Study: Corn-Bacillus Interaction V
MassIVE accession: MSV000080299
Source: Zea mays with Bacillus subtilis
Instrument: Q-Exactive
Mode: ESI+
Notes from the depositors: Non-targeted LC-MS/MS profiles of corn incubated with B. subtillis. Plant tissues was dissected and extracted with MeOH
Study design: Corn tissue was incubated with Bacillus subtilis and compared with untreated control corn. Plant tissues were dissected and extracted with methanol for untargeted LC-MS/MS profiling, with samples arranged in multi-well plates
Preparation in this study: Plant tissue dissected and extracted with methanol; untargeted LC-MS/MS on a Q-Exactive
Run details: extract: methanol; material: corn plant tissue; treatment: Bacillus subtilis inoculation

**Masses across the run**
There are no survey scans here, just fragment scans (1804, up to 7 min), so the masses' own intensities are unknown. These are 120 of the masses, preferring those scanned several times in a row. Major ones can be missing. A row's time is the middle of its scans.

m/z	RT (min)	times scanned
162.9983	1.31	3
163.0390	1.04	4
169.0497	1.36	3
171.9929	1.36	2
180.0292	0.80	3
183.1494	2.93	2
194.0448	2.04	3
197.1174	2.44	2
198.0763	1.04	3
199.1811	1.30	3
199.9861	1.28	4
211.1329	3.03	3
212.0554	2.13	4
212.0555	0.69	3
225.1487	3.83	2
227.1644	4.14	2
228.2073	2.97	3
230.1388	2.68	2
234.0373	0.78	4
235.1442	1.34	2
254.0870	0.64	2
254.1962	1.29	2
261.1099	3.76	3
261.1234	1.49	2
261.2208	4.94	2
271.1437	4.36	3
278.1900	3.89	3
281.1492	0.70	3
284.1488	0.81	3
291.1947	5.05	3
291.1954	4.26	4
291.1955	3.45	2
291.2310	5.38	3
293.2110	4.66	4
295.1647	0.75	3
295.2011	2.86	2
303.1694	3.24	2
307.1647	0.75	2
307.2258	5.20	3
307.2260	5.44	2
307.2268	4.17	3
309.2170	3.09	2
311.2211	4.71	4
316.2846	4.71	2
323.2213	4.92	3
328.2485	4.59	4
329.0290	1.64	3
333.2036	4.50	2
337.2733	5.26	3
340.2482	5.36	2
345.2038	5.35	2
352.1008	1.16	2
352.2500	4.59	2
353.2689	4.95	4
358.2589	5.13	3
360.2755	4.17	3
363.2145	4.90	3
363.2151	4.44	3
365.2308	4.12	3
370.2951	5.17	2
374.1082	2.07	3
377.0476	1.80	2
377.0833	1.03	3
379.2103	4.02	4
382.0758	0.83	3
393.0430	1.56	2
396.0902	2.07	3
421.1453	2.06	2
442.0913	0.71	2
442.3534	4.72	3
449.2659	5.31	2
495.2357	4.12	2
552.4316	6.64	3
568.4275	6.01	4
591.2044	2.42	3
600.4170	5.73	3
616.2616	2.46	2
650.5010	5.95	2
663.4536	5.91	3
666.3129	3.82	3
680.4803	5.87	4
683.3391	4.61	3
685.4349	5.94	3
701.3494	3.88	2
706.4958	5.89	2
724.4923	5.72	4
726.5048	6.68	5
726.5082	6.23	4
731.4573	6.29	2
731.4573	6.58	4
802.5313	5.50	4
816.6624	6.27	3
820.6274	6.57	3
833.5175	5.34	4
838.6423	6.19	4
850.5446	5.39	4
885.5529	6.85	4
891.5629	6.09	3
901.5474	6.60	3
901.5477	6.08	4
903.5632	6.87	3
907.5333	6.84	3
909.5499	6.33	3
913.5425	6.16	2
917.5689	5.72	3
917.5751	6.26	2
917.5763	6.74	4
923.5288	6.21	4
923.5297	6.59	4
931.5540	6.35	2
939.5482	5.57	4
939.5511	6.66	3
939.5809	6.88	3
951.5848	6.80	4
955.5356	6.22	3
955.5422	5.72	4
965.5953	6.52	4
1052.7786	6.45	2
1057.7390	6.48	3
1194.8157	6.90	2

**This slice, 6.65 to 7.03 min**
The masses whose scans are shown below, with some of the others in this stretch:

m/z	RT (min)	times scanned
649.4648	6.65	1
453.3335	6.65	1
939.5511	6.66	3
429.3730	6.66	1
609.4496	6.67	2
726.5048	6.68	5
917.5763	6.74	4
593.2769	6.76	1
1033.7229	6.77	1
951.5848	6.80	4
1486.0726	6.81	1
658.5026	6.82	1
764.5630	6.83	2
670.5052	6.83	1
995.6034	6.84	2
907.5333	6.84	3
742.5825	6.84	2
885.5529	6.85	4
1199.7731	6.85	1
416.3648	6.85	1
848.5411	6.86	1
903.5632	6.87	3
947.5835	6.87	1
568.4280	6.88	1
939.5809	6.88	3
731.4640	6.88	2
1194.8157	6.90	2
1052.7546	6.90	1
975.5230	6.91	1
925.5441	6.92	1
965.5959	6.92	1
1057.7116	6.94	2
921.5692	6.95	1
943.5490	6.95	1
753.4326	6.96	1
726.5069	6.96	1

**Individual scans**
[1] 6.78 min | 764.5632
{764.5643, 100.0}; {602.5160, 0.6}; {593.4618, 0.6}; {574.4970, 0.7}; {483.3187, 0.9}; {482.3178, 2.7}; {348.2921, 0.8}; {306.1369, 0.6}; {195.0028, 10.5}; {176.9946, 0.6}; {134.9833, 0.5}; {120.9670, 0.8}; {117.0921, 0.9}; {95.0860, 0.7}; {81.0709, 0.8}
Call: Ion formula probably C42H79NNaO9+. This scan alone may not settle the call.

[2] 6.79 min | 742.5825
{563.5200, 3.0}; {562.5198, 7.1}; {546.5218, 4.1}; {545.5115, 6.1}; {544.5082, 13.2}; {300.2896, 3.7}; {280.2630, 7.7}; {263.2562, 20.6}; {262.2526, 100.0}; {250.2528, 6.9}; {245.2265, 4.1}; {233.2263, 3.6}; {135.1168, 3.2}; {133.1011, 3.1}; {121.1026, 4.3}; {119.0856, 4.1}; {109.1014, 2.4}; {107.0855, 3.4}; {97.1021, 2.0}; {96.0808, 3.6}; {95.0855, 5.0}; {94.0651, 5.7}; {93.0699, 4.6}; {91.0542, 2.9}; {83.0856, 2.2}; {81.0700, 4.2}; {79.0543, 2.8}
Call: Lipid HexCer 36:2;O3 (C42H79NO9, [M+H]+); chains and positions are not fixed.
Peak assignments: 81.0700 C6H9+; 93.0699 C7H9+; 94.0651 C6H8N+; 95.0855 C7H11+; 119.0856 C9H11+; 245.2265 C18H29+; 250.2528 C17H32N+; 262.2526 C18H32N+; 280.2630 C18H34NO+; 544.5082 C36H66NO2+; 546.5218 C36H68NO2+; 562.5198 C36H68NO3+

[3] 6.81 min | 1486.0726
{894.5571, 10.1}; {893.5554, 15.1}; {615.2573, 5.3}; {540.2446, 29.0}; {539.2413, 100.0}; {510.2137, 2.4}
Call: Ion formula probably C80H156N2NaO16P2+. This ion alone may not settle the call. Some main peaks are unassigned, so the spectrum may be mixed.

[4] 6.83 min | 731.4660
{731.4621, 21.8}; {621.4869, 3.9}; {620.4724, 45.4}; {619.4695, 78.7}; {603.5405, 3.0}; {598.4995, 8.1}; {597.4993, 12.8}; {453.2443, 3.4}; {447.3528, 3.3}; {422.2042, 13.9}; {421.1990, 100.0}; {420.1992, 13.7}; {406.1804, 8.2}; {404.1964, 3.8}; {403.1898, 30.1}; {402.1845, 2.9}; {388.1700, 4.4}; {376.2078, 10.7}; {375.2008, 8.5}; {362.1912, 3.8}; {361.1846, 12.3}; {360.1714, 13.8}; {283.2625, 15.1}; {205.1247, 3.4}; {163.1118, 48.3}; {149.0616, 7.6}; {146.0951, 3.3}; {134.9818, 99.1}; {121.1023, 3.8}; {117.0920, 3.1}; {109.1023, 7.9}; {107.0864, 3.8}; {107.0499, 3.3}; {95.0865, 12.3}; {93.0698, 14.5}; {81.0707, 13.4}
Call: Likely formula C40H69O8P ([M+Na]+, ion C40H69NaO8P+).
Peak assignments: 81.0707 C6H9+; 93.0698 C7H9+; 95.0865 C7H11+; 134.9818 CH5NaO4P+; 163.1118 C11H15O+; 283.2625 C18H35O2+; 403.1898 C19H32O7P+; 421.1990 C19H34O8P+; 731.4621 C40H69NaO8P+ (precursor)

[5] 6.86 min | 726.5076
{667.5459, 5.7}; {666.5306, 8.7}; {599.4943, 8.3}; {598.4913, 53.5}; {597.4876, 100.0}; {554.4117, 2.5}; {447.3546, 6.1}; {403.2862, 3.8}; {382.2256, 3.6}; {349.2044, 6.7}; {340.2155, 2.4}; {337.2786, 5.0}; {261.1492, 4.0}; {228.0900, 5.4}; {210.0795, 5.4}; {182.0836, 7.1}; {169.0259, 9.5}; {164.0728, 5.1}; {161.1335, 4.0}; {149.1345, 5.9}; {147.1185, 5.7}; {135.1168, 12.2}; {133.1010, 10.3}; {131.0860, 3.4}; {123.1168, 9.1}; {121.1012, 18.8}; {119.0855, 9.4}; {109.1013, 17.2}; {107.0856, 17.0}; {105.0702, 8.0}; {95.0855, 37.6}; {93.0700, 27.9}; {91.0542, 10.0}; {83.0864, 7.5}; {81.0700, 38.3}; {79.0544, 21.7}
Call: [M+NH4]+ of C40H69O8P; a weak lead is CCC=CCC=CCC=CCCCCCCCC(=O)OC(COC(=O)CCCCCCCC=CCC=CCCCCC)COP(=O)(O)OC or something close to it.
Peak assignments: 79.0544 C6H7+; 81.0700 C6H9+; 83.0864 C6H11+; 91.0542 C7H7+; 93.0700 C7H9+; 95.0855 C7H11+; 105.0702 C8H9+; 107.0856 C8H11+; 109.1013 C8H13+; 119.0855 C9H11+; 121.1012 C9H13+; 123.1168 C9H15+; 133.1010 C10H13+; 135.1168 C10H15+; 169.0259 C4H10O5P+; 261.1492 C16H21O3+

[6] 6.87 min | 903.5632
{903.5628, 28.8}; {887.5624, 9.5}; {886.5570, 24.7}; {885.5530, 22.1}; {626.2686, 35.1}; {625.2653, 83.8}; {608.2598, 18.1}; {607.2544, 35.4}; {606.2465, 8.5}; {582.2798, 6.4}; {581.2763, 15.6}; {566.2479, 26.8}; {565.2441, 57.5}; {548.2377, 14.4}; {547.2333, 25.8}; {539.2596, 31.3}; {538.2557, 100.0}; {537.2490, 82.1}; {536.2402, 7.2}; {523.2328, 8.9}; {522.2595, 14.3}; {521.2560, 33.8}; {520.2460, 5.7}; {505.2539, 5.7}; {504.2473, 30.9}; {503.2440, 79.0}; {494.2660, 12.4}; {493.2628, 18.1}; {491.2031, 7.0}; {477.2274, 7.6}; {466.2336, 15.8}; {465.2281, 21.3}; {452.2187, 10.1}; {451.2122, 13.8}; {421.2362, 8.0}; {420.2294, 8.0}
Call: Likely formula C55H74N4O7 ([M+H]+, ion C55H75N4O7+). This scan alone may not settle the call.
Structure candidates for C55H74N4O7 [M+H]+, most likely first: C=Cc1c(C)c2cc3nc(c4c5nc(cc6[nH]c(cc1[nH]2)c(C)c6CC)C(C)=C5C(=O)OC4(O)C(=O)OC)C(CCC(=O)OCC=C(C)CCCC(C)CCCC(C)CCCC(C)C)C3C: 0.09; CCC1=C(C)C2=NC1=CC1=C(C)C3=C(O)C(O)(C(=O)OC)C(=C4NC(=CC5=NC(=C2)C(C(C)=O)=C5C)C(C)C4CCC(=O)OCC=C(C)CCCC(C)CCCC(C)CCCC(C)C)C3=N1: 0.05; none of these: 0.86
Peak assignments: 452.2187 C25H30N3O5+; 466.2336 C26H32N3O5+; 523.2328 C31H31N4O4+; 537.2490 C32H33N4O4+; 547.2333 C33H31N4O4+; 548.2377 C30H34N3O7+; 565.2441 C33H33N4O5+; 581.2763 C34H37N4O5+; 606.2465 C37H36NO7+; 607.2544 C35H35N4O6+; 608.2598 C35H36N4O6+•; 625.2653 C35H37N4O7+; 885.5530 C55H73N4O6+ loss of H2O; 886.5570 C55H74N4O6+•; 903.5628 C55H75N4O7+ (precursor)

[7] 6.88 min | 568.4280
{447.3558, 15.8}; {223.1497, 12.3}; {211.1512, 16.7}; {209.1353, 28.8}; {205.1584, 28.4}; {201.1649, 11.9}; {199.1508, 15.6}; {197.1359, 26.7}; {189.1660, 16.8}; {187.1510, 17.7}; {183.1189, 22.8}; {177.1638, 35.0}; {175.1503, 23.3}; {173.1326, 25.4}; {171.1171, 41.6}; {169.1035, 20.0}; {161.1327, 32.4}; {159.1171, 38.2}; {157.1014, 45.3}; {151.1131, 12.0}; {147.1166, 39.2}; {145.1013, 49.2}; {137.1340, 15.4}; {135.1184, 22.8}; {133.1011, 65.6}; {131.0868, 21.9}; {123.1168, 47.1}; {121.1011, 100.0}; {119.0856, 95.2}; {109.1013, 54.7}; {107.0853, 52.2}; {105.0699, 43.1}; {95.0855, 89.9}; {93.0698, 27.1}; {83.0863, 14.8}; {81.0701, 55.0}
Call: Low-mass fragments fit 173.1326 C13H17+, 171.1171 C13H15+, 161.1327 C12H17+, 159.1171 C12H15+, 157.1014 C12H13+, 147.1166 C11H15+, 145.1013 C11H13+, 133.1011 C10H13+, 123.1168 C9H15+, 121.1011 C9H13+, 119.0856 C9H11+, 109.1013 C8H13+, 107.0853 C8H11+, 105.0699 C8H9+, 95.0855 C7H11+, 93.0698 C7H9+, 83.0863 C6H11+, 81.0701 C6H9+. Formula: undetermined. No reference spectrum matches.

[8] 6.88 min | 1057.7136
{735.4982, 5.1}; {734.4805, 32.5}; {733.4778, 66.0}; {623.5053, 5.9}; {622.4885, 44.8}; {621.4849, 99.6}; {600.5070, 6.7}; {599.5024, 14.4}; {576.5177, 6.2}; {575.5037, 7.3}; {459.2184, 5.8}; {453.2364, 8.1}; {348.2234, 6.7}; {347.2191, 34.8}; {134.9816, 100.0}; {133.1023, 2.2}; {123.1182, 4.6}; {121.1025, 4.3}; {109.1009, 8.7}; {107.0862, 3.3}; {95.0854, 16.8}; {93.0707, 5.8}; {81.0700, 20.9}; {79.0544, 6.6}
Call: Low-mass fragments fit 109.1009 C8H13+, 95.0854 C7H11+, 93.0707 C7H9+, 81.0700 C6H9+, 79.0544 C6H7+. Formula: undetermined. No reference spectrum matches.

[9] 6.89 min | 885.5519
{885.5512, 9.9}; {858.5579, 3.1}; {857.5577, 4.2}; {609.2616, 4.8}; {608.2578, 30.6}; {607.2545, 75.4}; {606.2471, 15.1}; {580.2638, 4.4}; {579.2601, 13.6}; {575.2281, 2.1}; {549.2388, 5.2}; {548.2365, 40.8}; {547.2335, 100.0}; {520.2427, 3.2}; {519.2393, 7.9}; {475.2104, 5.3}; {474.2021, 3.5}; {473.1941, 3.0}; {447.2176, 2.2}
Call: Comes out with scan 6, and together they fit one molecule, C55H74N4O7, as [M+H]+ there and [M+H-H2O]+ here. The ion is then C55H73N4O6+.
Peak assignments: 519.2393 C32H31N4O3+; 547.2335 C33H31N4O4+; 579.2601 C34H35N4O5+; 606.2471 C35H34N4O6+•; 607.2545 C35H35N4O6+; 857.5577 C54H73N4O5+ loss of CO; 885.5512 C55H73N4O6+ (precursor)

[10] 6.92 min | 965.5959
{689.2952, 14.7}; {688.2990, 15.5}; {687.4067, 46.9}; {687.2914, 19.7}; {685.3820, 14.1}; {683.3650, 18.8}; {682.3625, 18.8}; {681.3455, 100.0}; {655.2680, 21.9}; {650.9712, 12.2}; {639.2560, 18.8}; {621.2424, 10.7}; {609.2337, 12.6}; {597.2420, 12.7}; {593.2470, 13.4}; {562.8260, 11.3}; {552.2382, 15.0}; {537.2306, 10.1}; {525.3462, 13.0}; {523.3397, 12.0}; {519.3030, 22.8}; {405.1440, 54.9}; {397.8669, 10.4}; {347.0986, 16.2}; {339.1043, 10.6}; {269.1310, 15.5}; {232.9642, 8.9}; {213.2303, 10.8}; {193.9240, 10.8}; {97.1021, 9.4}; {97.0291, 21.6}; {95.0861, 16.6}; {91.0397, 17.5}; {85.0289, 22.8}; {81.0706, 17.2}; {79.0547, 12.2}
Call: Low-mass fragments fit 97.1021 C7H13+, 97.0291 C5H5O2+, 95.0861 C7H11+, 91.0397 C3H7O3+, 85.0289 C4H5O2+, 81.0706 C6H9+, 79.0547 C6H7+. Formula: undetermined. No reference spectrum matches.

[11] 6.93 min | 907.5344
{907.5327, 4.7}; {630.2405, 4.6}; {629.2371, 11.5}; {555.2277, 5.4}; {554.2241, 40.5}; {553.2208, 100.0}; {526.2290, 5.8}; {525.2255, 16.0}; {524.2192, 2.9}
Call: Ion formula probably C55H72N4NaO6+.
Structure candidates for C55H72N4O6 [M+Na]+, most likely first: Pheophytin-b, C=Cc1c(C)c2cc3nc(c4c5[nH]c(cc6nc(cc1[nH]2)C(C=O)=C6CC)c(C)c5C(=O)C4C(=O)OC)C(CCC(=O)OCC=C(C)CCCC(C)CCCC(C)CCCC(C)C)C3C: 0.13; none of these: 0.87

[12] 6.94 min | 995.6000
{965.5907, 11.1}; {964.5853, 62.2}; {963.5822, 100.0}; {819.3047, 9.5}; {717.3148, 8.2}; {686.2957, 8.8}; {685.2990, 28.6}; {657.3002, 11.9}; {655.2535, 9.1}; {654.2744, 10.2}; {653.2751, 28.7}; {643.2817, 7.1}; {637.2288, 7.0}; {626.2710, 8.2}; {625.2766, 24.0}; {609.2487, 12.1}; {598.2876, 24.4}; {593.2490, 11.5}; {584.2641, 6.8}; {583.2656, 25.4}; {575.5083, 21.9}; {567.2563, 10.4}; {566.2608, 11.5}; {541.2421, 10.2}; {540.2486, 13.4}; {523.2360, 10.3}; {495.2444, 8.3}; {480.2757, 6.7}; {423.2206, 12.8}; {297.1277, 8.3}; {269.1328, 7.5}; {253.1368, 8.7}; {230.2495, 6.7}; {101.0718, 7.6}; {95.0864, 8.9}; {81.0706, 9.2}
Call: Low-mass fragments fit 101.0718 C4H9N2O+, 95.0864 C7H11+, 81.0706 C6H9+. Formula: undetermined. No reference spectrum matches.

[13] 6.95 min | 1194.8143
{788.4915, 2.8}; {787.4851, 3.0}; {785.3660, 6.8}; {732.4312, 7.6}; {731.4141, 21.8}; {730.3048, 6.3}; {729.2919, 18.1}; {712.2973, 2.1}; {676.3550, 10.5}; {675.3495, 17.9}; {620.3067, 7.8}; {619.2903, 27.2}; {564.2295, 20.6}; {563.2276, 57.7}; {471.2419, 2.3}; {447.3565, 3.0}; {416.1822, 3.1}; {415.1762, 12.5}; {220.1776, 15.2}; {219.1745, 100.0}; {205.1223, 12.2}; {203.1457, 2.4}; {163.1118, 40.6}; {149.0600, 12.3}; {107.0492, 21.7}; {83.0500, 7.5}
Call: [M+NH4]+ of C73H108O12, probably Antioxidant 1010, CC(C)(C)c1cc(CCC(=O)OCC(COC(=O)CCc2cc(C(C)(C)C)c(O)c(C(C)(C)C)c2)(COC(=O)CCc2cc(C(C)(C)C)c(O)c(C(C)(C)C)c2)COC(=O)CCc2cc(C(C)(C)C)c(O)c(C(C)(C)C)c2)cc(C(C)(C)C)c1O.
Structure candidates for C73H108O12 [M+NH4]+, most likely first: Antioxidant 1010, CC(C)(C)c1cc(CCC(=O)OCC(COC(=O)CCc2cc(C(C)(C)C)c(O)c(C(C)(C)C)c2)(COC(=O)CCc2cc(C(C)(C)C)c(O)c(C(C)(C)C)c2)COC(=O)CCc2cc(C(C)(C)C)c(O)c(C(C)(C)C)c2)cc(C(C)(C)C)c1O: 0.83; none of these: 0.17
Peak assignments: 83.0500 C5H7O+; 107.0492 C7H7O+ hydroxybenzyl; 149.0600 C9H9O2+; 163.1118 C11H15O+; 205.1223 C13H17O2+; 219.1745 C15H23O+; 415.1762 C23H27O7+; 675.3495 C40H51O9+; 729.2919 C41H45O12+; 731.4141 C44H59O9+; 732.4312 C40H62NO11+

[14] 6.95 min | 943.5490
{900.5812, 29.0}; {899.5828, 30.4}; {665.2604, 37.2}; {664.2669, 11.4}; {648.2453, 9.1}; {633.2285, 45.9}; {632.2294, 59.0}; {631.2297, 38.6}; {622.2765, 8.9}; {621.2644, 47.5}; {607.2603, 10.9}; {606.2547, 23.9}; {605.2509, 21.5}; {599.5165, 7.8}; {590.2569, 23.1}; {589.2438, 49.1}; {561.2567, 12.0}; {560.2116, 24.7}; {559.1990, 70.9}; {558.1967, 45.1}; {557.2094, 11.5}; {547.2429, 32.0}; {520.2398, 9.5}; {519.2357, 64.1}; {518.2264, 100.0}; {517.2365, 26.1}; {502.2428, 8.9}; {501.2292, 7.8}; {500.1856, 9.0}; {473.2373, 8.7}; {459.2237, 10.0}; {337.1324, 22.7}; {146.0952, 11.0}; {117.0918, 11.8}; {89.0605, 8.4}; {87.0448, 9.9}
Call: Low-mass fragments fit 117.0918 C6H13O2+, 89.0605 C4H9O2+, 87.0448 C4H7O2+. Formula: undetermined. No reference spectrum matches.

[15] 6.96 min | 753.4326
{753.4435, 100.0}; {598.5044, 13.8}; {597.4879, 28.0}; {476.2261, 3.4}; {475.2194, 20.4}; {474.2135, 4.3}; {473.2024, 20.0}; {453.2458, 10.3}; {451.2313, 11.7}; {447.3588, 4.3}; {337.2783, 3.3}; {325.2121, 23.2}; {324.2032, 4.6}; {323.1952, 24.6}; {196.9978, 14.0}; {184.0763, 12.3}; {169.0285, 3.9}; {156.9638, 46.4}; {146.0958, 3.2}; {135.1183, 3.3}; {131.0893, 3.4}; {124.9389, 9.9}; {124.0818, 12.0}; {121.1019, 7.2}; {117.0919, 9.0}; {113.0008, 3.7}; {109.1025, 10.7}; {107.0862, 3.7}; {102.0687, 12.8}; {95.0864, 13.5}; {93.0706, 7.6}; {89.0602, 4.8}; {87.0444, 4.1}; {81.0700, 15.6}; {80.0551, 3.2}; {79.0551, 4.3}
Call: Low-mass fragments fit 146.0958 C10H12N+, 121.1019 C9H13+, 117.0919 C6H13O2+, 107.0862 C8H11+, 95.0864 C7H11+, 93.0706 C7H9+, 89.0602 C4H9O2+, 87.0444 C4H7O2+, 81.0700 C6H9+, 79.0551 C6H7+. Formula: undetermined. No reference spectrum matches.

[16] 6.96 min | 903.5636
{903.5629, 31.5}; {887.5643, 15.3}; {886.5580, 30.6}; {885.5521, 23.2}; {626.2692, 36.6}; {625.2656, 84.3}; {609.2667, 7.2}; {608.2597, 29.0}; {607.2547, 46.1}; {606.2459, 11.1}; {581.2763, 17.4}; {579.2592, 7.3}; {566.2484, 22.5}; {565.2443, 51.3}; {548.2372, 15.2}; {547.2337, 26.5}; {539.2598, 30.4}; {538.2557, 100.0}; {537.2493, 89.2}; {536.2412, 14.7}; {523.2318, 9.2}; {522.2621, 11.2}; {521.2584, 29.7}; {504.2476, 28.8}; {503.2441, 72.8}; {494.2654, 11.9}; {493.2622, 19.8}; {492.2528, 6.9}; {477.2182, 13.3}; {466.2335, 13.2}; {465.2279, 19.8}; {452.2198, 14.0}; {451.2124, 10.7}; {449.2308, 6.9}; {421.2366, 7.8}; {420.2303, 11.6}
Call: Ion formula probably C55H75N4O7+. This scan alone may not settle the call.
Structure candidates for C55H74N4O7 [M+H]+, most likely first: C=Cc1c(C)c2cc3nc(c4c5nc(cc6[nH]c(cc1[nH]2)c(C)c6CC)C(C)=C5C(=O)OC4(O)C(=O)OC)C(CCC(=O)OCC=C(C)CCCC(C)CCCC(C)CCCC(C)C)C3C: 0.07; CCC1=C(C)C2=NC1=CC1=C(C)C3=C(O)C(O)(C(=O)OC)C(=C4NC(=CC5=NC(=C2)C(C(C)=O)=C5C)C(C)C4CCC(=O)OCC=C(C)CCCC(C)CCCC(C)CCCC(C)C)C3=N1: 0.04; none of these: 0.89
Peak assignments: 466.2335 C26H32N3O5+; 492.2528 C33H34NO3+; 494.2654 C28H36N3O5+; 521.2584 C34H35NO4+•; 523.2318 C31H31N4O4+; 537.2493 C32H33N4O4+; 547.2337 C33H31N4O4+; 548.2372 C30H34N3O7+; 565.2443 C33H33N4O5+; 579.2592 C34H35N4O5+; 581.2763 C34H37N4O5+; 606.2459 C37H36NO7+; 607.2547 C35H35N4O6+; 608.2597 C35H36N4O6+•; 609.2667 C35H37N4O6+; 625.2656 C35H37N4O7+; 885.5521 C55H73N4O6+ loss of H2O; 886.5580 C55H74N4O6+•; 903.5629 C55H75N4O7+ (precursor)

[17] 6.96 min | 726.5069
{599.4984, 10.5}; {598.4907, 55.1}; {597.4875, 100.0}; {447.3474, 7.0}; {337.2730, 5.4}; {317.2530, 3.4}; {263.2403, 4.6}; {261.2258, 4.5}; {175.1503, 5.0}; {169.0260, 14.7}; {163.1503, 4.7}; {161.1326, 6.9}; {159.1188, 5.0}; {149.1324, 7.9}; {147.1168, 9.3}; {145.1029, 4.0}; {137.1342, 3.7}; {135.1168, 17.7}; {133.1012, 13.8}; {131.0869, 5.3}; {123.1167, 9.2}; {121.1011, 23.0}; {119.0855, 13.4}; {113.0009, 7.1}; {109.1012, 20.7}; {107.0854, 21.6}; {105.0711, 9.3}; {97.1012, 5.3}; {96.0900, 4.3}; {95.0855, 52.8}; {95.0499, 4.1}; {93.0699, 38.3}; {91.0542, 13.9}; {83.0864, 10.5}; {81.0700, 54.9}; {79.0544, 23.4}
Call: Comes out with scan 4, and the two masses fit one molecule, C40H69O8P, as [M+Na]+ there and [M+NH4]+ here. [M+NH4]+ of C40H69O8P; a weak lead is CCC=CCC=CCC=CCCCCCCCC(=O)OC(COC(=O)CCCCCCCC=CCC=CCCCCC)COP(=O)(O)OC or something close to it. Class: Glycerophospholipids.
Peak assignments: 79.0544 C6H7+; 81.0700 C6H9+; 83.0864 C6H11+; 91.0542 C7H7+; 93.0699 C7H9+; 95.0499 C6H7O+; 95.0855 C7H11+; 97.1012 C7H13+; 107.0854 C8H11+; 109.1012 C8H13+; 119.0855 C9H11+; 121.1011 C9H13+; 123.1167 C9H15+; 133.1012 C10H13+; 135.1168 C10H15+; 147.1168 C11H15+; 149.1324 C11H17+; 161.1326 C12H17+; 169.0260 C4H10O5P+; 337.2730 C21H37O3+; 447.3474 C28H47O4+

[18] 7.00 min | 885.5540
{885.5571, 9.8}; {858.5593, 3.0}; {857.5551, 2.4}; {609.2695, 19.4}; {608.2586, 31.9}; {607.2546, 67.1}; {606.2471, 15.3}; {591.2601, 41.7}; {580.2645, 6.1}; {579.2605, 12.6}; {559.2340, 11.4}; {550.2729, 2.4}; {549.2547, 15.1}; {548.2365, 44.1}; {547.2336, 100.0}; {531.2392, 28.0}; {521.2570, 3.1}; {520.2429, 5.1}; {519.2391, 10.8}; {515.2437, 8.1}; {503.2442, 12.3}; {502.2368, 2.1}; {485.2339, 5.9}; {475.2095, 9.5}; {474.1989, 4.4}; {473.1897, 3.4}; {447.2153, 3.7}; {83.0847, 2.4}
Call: Comes out with scan 6, and the two masses fit one molecule, C55H74N4O7, as [M+H]+ there and [M+H-H2O]+ here. That would make the ion C55H73N4O6+.
Peak assignments: 474.1989 C34H24N3+; 475.2095 C29H31O6+; 519.2391 C32H31N4O3+; 531.2392 C33H31N4O3+; 547.2336 C33H31N4O4+; 559.2340 C34H31N4O4+; 579.2605 C34H35N4O5+; 591.2601 C35H35N4O5+; 606.2471 C35H34N4O6+•; 607.2546 C35H35N4O6+; 609.2695 C35H37N4O6+; 885.5571 C55H73N4O6+ (precursor)

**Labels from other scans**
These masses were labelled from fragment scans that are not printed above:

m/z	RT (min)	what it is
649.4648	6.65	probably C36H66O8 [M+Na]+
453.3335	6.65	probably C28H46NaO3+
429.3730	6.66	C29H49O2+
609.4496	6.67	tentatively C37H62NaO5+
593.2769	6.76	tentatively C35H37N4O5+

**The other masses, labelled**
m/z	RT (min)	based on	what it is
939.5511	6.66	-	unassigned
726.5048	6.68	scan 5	tentatively CCC=CCC=CCC=CCCCCCCCC(=O)OC(COC(=O)CCCCCCCC=CCC=CCCCCC)COP(=O)(O)OC or an isomer, C40H69O8P [M+NH4]+
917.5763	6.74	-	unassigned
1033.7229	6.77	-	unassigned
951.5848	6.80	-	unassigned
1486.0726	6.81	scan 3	tentatively C80H156N2NaO16P2+ (the spectrum may be mixed)
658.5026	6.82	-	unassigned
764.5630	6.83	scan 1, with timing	probably [M+Na]+ of the molecule that gives 742.5825 (HexCer 36:2;O3)
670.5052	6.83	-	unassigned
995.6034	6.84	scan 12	unassigned
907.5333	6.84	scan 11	tentatively C55H72N4NaO6+
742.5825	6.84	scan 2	HexCer 36:2;O3, C42H79NO9 [M+H]+
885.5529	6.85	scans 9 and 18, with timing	probably [M+H-H2O]+ of the molecule that gives 903.5632 (C55H74N4O7)
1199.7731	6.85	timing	probably [M+Na]+ of the molecule that gives 1194.8157 (likely Antioxidant 1010), usually a lab contaminant
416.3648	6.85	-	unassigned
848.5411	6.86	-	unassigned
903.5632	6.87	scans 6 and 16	probably C55H74N4O7 [M+H]+
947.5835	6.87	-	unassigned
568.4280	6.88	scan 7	unassigned
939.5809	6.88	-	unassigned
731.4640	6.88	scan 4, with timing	probably [M+Na]+ of the molecule that gives 726.5069 (C40H69O8P)
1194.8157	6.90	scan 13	likely Antioxidant 1010, C73H108O12 [M+NH4]+, usually a lab contaminant
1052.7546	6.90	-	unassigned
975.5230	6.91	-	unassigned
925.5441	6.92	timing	probably [M+Na]+ of the molecule that gives 903.5632 (C55H74N4O7)
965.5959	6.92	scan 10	unassigned
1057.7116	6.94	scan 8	unassigned
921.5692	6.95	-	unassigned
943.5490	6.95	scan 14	unassigned
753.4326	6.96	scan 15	unassigned
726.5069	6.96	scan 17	tentatively CCC=CCC=CCC=CCCCCCCCC(=O)OC(COC(=O)CCCCCCCC=CCC=CCCCCC)COP(=O)(O)OC or an isomer, C40H69O8P [M+NH4]+

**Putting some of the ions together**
- At 6.84 min, 2 masses probably come from one molecule, HexCer 36:2;O3 (C42H79NO9): 742.5825 [M+H]+ and 764.5630 [M+Na]+.
- At 6.87 min, 3 masses probably come from one molecule, C55H74N4O7: 903.5632 [M+H]+, 925.5441 [M+Na]+ and 885.5529 [M+H-H2O]+.
- At 6.90 min, 2 masses probably come from one molecule, likely Antioxidant 1010 (C73H108O12), usually a lab contaminant: 1194.8157 [M+NH4]+ and 1199.7731 [M+Na]+.
- At 6.96 min, 2 masses probably come from one molecule, tentatively CCC=CCC=CCC=CCCCCCCCC(=O)OC(COC(=O)CCCCCCCC=CCC=CCCCCC)COP(=O)(O)OC or an isomer (C40H69O8P): 726.5069 [M+NH4]+ and 731.4640 [M+Na]+.